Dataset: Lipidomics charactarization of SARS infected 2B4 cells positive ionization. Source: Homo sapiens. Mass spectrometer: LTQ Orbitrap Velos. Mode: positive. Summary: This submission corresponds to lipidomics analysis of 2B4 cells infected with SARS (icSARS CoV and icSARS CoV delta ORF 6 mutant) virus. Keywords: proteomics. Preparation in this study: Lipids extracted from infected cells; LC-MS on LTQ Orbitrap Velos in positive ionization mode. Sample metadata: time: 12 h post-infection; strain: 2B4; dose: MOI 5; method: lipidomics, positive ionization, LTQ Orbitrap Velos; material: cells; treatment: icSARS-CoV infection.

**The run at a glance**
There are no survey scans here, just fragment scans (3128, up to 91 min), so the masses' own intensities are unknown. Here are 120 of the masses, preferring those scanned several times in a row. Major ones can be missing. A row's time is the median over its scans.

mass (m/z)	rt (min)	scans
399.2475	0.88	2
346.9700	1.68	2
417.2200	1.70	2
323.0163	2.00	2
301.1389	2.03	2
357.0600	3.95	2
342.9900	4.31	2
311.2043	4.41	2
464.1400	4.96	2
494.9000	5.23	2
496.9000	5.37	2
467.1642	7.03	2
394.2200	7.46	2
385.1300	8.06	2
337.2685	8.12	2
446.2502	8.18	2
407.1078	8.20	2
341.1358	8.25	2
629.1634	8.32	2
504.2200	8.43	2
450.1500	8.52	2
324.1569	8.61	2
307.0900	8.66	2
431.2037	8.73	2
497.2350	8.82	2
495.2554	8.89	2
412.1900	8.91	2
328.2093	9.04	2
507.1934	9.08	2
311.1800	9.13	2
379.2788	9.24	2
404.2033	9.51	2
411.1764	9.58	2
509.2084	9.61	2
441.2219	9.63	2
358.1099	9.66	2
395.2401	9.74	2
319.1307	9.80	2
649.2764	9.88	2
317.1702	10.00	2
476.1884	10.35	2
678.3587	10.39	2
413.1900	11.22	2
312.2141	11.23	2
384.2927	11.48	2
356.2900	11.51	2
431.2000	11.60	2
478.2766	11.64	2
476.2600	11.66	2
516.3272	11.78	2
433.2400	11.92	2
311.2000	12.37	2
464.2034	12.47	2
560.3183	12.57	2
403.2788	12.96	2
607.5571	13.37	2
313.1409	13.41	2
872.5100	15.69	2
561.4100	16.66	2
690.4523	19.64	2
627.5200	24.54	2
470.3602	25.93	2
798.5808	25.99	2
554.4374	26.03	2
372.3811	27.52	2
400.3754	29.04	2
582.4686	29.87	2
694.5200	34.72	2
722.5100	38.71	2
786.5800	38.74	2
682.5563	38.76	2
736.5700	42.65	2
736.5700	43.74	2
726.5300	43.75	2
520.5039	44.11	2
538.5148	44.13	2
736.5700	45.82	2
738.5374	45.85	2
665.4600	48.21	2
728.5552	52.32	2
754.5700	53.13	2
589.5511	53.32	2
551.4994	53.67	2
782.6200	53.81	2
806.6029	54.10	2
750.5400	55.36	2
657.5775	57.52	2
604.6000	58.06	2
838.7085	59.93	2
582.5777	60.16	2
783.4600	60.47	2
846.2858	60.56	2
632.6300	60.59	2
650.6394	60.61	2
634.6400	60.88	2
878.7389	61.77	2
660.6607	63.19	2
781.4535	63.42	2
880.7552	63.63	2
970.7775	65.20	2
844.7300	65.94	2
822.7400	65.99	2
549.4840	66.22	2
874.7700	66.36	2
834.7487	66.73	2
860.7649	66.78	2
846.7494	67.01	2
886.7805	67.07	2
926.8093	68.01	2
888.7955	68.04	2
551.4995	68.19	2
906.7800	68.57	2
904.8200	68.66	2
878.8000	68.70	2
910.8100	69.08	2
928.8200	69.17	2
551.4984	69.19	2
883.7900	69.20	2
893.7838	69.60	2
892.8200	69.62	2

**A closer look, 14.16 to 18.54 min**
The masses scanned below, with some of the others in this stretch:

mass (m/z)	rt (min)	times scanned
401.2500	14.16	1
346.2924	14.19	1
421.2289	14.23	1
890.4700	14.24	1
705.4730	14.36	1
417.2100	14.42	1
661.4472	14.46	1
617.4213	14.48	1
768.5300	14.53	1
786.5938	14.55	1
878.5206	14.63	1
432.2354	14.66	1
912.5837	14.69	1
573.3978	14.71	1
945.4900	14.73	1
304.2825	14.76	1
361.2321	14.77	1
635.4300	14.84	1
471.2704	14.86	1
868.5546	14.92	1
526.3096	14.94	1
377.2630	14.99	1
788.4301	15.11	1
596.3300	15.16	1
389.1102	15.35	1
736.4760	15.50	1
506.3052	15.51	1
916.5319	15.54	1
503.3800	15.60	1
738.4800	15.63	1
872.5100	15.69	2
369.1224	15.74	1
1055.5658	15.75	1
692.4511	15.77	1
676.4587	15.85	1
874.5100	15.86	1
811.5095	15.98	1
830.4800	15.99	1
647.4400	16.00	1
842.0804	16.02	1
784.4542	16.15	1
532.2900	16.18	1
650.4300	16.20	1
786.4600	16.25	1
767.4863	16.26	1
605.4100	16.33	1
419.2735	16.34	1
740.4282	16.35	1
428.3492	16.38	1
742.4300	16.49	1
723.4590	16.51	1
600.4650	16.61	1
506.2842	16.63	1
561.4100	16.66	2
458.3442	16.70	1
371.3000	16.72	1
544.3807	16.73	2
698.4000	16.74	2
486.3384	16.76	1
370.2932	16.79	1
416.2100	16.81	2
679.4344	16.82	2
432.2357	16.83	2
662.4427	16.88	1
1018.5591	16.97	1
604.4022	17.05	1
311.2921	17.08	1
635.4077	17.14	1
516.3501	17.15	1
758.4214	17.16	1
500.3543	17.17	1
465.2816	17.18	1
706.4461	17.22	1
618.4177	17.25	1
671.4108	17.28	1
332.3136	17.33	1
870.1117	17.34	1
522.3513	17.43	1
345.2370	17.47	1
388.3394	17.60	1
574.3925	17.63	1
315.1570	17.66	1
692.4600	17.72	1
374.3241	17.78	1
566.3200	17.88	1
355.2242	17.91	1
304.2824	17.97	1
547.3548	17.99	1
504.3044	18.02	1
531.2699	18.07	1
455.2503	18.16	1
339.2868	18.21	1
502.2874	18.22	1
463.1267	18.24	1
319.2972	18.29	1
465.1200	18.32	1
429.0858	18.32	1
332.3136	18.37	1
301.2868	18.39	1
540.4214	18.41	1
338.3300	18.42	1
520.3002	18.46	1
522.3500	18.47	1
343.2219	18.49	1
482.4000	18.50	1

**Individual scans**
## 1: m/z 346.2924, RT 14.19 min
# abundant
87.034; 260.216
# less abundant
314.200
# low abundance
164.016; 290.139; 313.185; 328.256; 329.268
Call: Tentative composition C19H40NO4+. This scan alone may not settle the call. Much of the strong signal is not assigned to this ion.

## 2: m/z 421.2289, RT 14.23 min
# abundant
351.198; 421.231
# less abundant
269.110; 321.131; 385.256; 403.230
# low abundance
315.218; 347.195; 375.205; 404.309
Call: Tentative composition C18H39NaO7P+. This scan alone may not settle the call. Much of the strong signal is not assigned to this ion.

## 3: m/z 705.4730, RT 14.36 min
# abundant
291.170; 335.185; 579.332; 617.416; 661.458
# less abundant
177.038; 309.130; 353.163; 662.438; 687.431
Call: Tentative composition C37H69O12+. This scan alone may not settle the call.

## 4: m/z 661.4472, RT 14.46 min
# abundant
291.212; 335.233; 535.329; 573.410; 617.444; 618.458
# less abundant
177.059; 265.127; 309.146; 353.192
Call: Tentative composition C35H65O11+. This scan alone may not settle the call. Much of the strong signal is not assigned to this ion.

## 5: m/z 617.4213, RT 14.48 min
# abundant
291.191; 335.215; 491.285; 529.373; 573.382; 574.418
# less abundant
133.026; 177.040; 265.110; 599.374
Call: Composition C33H61O10+; not identified further. This scan alone may not settle the call. Much of the strong signal is not assigned to this ion.

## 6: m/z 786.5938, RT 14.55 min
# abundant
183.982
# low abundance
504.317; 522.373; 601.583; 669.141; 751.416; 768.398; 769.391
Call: Tentative composition C44H85NO8P+. Much of the strong signal is not assigned to this ion.

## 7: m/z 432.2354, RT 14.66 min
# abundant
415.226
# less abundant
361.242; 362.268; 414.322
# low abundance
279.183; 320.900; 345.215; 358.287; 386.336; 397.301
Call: Tentative composition C24H34NO6+. This scan alone may not settle the call. Much of the strong signal is not assigned to this ion.

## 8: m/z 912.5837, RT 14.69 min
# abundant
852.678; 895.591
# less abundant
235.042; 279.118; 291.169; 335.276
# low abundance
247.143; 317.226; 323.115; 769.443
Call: Tentative composition C45H86NO17+. This scan alone may not settle the call.

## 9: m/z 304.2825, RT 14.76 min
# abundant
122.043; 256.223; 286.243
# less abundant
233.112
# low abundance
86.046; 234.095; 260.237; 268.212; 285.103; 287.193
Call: Tentative composition C17H38NO3+. This scan alone may not settle the call.

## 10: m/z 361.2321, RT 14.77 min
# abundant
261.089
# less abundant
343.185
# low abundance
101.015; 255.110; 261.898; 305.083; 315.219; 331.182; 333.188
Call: Tentative composition C20H34NaO4+. This ion alone may not settle the call. Much of the strong signal is not assigned to this ion.

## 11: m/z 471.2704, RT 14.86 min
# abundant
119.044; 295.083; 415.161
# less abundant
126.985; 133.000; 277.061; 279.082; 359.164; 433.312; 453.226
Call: Tentative composition C28H39O6+. This scan alone may not settle the call. Much of the strong signal is not assigned to this ion.

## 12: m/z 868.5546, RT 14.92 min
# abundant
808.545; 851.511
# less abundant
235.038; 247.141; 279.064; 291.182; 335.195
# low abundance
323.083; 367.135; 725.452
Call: Tentative composition C43H82NO16+. This scan alone may not settle the call.

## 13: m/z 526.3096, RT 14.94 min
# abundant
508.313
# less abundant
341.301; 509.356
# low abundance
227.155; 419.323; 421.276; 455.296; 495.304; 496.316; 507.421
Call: Tentative composition C24H49NO9P+. This scan alone may not settle the call. Much of the strong signal is not assigned to this ion.

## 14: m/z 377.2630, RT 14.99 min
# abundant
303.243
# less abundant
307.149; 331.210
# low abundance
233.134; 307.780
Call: Tentative composition C21H38NaO4+. This scan alone may not settle the call. Much of the strong signal is not assigned to this ion.

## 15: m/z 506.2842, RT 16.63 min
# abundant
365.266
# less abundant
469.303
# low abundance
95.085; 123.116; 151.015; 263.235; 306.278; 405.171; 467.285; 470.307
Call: Composition C24H45NO8P+; not identified further. Class: Glycerophospholipids.
Peaks: 151.015 = C4H8O4P+; 365.266 = C22H37O4+

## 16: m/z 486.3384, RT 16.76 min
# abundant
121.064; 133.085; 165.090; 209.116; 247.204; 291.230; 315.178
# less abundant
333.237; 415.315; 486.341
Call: C26H48NO7+; most likely C26H44O7 as [M+NH4]+. No structure assigned.
Peaks: 121.064 = C8H9O+; 165.090 = C10H13O2+; 209.116 = C12H17O3+; 247.204 = C17H27O+; 291.230 = C19H31O2+; 315.178 = C16H27O6+; 486.341 = C26H48NO7+ precursor
Candidates for C26H44O7 [M+NH4]+, with the chance of each: 0.26 CCCCCCCCCc1ccc(OCCOCCOCCOCCOCCC(=O)O)cc1; 0.74 none of these

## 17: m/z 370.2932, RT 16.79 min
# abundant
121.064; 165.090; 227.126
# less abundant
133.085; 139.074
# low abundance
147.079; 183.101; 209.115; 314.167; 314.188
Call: C21H40NO4+; most likely C21H36O4 as [M+NH4]+. No structure assigned. Class: Phenol ethers.
Peaks: 121.064 = C8H9O+; 139.074 = C8H11O2+; 165.090 = C10H13O2+; 227.126 = C12H19O4+
Candidates for C21H36O4 [M+NH4]+, with the chance of each: 0.29 CCCCCCC(C)(C)c1ccc(OCCOCCOCCO)cc1; 0.71 none of these

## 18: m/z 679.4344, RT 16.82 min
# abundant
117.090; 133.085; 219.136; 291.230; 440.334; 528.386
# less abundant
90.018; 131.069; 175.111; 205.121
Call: Low-mass fragments fit 133.085 C6H13O3+, 131.069 C6H11O3+, 117.090 C6H13O2+. Commonly read as 133.085 (polyethylene glycol unit), though other structures fit.

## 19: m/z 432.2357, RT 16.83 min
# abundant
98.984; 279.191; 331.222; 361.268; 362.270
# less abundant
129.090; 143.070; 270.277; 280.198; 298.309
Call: Tentative composition C24H34NO6+. This scan alone may not settle the call.

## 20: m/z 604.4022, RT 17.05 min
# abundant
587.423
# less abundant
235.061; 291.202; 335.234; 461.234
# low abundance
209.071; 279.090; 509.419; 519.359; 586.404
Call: Tentative composition C31H58NO10+. This scan alone may not settle the call. Much of the strong signal is not assigned to this ion.

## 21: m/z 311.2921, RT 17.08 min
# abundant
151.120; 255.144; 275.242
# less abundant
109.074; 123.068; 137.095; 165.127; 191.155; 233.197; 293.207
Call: Composition C20H39O2+; not identified further. This scan alone may not settle the call. Much of the strong signal is not assigned to this ion.

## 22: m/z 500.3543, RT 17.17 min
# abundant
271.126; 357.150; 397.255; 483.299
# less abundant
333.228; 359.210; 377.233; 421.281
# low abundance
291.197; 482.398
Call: Tentative composition C27H50NO7+. This scan alone may not settle the call. Much of the strong signal is not assigned to this ion.

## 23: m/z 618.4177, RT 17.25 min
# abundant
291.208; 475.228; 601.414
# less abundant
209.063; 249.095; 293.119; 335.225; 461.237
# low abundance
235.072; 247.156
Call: Tentative composition C32H60NO10+. This scan alone may not settle the call.
Peaks: 249.095 = C10H17O7+; 291.208 = C22H27+; 461.237 = C22H37O10+; 601.414 = C32H59NO9+•

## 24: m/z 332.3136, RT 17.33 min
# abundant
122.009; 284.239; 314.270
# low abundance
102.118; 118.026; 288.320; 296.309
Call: Composition C19H42NO3+; not identified further. This scan alone may not settle the call.

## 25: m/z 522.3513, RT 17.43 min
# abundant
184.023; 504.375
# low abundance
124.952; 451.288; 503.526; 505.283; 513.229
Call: Tentative composition C26H53NO7P+.

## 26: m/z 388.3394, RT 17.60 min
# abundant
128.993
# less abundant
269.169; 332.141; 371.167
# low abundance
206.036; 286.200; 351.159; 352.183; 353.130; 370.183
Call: Tentative composition C22H46NO4+. This scan alone may not settle the call. Much of the strong signal is not assigned to this ion.

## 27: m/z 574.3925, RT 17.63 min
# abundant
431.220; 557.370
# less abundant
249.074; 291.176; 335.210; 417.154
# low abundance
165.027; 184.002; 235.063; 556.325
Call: Tentative composition C30H56NO9+. This scan alone may not settle the call.

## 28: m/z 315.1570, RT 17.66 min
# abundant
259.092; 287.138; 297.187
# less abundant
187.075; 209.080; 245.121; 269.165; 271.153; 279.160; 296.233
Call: Tentative composition C19H23O4+. This scan alone may not settle the call.

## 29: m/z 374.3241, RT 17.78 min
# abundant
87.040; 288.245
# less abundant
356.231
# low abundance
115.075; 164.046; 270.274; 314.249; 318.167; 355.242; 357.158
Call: Composition C21H44NO4+; not identified further. This scan alone may not settle the call. Much of the strong signal is not assigned to this ion.

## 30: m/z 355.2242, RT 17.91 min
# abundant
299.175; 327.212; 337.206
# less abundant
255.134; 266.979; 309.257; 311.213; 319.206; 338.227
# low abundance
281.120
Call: Tentative composition C23H31O3+. This scan alone may not settle the call. Much of the strong signal is not assigned to this ion.

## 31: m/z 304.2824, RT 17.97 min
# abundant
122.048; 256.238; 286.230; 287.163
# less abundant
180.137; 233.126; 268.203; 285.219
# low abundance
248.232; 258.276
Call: Tentative composition C17H38NO3+. This scan alone may not settle the call.

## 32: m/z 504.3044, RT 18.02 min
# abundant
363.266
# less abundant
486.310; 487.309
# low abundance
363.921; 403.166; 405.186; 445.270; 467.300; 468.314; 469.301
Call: Tentatively the lipid LPE 20:3 (C25H46NO7P, [M+H]+). This scan alone may not settle the call.

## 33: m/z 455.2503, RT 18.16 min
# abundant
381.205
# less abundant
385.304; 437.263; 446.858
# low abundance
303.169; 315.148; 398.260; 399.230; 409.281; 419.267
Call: Tentative formulas, best first: C26H35N2O5+, score 0.10.

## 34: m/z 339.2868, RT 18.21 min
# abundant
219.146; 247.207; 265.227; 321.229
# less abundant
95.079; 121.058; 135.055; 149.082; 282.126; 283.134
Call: Tentative composition C21H39O3+. This scan alone may not settle the call. Much of the strong signal is not assigned to this ion.

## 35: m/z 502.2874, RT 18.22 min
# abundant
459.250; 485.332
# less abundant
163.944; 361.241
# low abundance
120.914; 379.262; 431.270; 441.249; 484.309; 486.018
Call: Composition C23H46NNaO7P+; not identified further. This scan alone may not settle the call.

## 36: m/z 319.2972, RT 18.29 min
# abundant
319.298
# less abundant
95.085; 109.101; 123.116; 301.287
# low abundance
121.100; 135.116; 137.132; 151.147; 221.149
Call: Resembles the [M+H-H2O]+ spectrum of FA 18:2 (m/z 263.2369); the precursor differs by +C4H8. That gives C22H39O+. Likely change: C4H8 more (longer chain). The link is tentative.
Peaks: 95.085 = C7H11+; 109.101 = C8H13+; 121.100 = C9H13+; 123.116 = C9H15+; 135.116 = C10H15+; 137.132 = C10H17+; 151.147 = C11H19+; 301.287 = C22H37+ loss of H2O; 319.298 = C22H39O+ precursor

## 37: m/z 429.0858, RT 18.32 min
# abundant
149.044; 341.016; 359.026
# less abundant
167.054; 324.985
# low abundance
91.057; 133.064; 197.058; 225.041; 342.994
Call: Reads as siloxane background ion.

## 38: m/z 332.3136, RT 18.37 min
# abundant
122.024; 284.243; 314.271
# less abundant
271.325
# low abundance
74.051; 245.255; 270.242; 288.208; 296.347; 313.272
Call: Composition C19H42NO3+; not identified further. This scan alone may not settle the call.

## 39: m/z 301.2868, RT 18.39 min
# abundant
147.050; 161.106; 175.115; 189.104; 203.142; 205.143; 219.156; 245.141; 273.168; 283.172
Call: Composition C22H37+; not identified further. This scan alone may not settle the call. Much of the strong signal is not assigned to this ion.

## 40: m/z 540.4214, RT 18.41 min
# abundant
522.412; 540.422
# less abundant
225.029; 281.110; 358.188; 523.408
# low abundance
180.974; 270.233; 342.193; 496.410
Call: Composition C31H58NO6+; not identified further. This scan alone may not settle the call.
Peaks: 522.412 = C31H56NO5+ loss of H2O; 540.422 = C31H58NO6+ precursor

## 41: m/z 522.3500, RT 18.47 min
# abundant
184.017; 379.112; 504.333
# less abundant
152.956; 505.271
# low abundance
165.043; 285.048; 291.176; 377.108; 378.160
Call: Tentative composition C26H53NO7P+. This scan alone may not settle the call.

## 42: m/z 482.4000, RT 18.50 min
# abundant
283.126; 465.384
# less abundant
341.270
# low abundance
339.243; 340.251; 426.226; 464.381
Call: Tentative composition C25H56NO7+. This scan alone may not settle the call. Much of the strong signal is not assigned to this ion.

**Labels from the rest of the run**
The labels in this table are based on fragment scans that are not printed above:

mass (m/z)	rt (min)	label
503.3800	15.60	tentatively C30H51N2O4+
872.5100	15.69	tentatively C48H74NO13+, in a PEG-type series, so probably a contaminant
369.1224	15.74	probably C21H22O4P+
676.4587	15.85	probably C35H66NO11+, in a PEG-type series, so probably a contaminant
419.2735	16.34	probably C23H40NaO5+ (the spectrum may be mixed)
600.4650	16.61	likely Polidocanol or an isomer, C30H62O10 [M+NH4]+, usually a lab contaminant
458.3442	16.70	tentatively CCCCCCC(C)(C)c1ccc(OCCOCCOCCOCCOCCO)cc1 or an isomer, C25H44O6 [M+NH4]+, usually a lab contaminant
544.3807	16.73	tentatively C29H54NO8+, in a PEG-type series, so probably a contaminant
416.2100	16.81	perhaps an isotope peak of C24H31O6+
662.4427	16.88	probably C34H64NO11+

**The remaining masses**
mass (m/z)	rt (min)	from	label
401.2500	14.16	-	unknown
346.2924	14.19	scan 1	tentatively C19H40NO4+ (the spectrum may be mixed)
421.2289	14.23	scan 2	tentatively C18H39NaO7P+ (the spectrum may be mixed)
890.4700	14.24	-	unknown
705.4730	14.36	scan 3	tentatively C37H69O12+
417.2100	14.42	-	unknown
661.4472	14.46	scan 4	tentatively C35H65O11+ (the spectrum may be mixed)
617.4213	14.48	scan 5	probably C33H61O10+ (the spectrum may be mixed)
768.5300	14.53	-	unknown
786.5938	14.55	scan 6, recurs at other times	tentatively C44H85NO8P+ (the spectrum may be mixed) (perhaps background, or a peak's tail)
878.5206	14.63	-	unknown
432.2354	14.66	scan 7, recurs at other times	tentatively C24H34NO6+ (the spectrum may be mixed) (perhaps background, or a peak's tail)
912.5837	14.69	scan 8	tentatively C45H86NO17+
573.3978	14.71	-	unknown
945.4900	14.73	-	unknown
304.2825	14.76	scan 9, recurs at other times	tentatively C17H38NO3+ (perhaps background, or a peak's tail)
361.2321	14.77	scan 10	tentatively C20H34NaO4+ (the spectrum may be mixed)
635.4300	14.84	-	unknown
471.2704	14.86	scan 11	tentatively C28H39O6+ (the spectrum may be mixed)
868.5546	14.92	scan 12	tentatively C43H82NO16+
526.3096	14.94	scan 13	tentatively C24H49NO9P+ (the spectrum may be mixed)
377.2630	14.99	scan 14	tentatively C21H38NaO4+ (the spectrum may be mixed)
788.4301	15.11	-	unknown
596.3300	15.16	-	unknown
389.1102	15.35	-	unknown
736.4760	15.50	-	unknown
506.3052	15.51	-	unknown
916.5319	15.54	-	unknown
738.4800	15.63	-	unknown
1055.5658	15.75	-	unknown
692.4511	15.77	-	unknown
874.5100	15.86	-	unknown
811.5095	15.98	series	likely an ethoxylated polymer, in a series with steps of C2H4O
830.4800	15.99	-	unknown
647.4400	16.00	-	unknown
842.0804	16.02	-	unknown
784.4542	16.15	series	likely an ethoxylated polymer, in a series with steps of C2H4O
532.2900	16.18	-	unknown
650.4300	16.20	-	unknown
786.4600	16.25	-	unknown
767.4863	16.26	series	likely an ethoxylated polymer, in a series with steps of C2H4O
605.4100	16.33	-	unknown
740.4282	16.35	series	likely an ethoxylated polymer, in a series with steps of C2H4O
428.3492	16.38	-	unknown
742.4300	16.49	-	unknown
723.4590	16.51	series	likely an ethoxylated polymer, in a series with steps of C2H4O
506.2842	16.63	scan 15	C24H45NO8P+
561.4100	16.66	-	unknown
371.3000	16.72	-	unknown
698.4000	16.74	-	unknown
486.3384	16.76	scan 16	probably C26H44O7 [M+NH4]+
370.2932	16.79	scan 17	probably C21H36O4 [M+NH4]+
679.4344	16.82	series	likely an ethoxylated polymer, in a series with steps of C2H4O
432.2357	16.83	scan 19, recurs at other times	tentatively C24H34NO6+ (perhaps background, or a peak's tail)
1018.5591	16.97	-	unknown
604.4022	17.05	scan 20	tentatively C31H58NO10+ (the spectrum may be mixed)
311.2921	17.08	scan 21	probably C20H39O2+ (the spectrum may be mixed)
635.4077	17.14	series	likely an ethoxylated polymer, in a series with steps of C2H4O
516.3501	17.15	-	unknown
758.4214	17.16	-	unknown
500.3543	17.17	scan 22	tentatively C27H50NO7+ (the spectrum may be mixed), in a PEG-type series, so probably a contaminant
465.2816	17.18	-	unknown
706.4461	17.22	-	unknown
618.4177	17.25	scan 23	tentatively C32H60NO10+
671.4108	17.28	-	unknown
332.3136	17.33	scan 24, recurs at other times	probably C19H42NO3+ (perhaps background, or a peak's tail)
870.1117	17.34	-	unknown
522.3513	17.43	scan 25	tentatively C26H53NO7P+
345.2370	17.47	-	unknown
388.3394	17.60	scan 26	tentatively C22H46NO4+ (the spectrum may be mixed)
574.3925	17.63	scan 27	tentatively C30H56NO9+
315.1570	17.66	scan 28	tentatively C19H23O4+
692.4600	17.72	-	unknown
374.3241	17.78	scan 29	probably C21H44NO4+ (the spectrum may be mixed)
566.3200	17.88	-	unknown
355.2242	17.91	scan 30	tentatively C23H31O3+ (the spectrum may be mixed)
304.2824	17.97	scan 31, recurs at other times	tentatively C17H38NO3+ (perhaps background, or a peak's tail)
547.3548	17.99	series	likely an ethoxylated polymer, in a series with steps of C2H4O
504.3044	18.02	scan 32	tentatively LPE 20:3, C25H46NO7P [M+H]+
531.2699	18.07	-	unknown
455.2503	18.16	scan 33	unknown
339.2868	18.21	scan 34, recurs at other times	tentatively C21H39O3+ (the spectrum may be mixed) (perhaps background, or a peak's tail)
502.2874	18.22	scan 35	probably C23H46NNaO7P+
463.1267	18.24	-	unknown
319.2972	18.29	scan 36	C22H39O+
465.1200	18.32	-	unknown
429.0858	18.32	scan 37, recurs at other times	probably a siloxane background ion (perhaps background, or a peak's tail)
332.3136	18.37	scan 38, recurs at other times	probably C19H42NO3+ (perhaps background, or a peak's tail)
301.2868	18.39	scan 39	probably C22H37+ (the spectrum may be mixed)
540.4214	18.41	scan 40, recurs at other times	probably C31H58NO6+ (perhaps background, or a peak's tail)
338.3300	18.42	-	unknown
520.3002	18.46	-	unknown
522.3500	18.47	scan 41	tentatively C26H53NO7P+
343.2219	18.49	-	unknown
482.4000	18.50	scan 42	tentatively C25H56NO7+ (the spectrum may be mixed)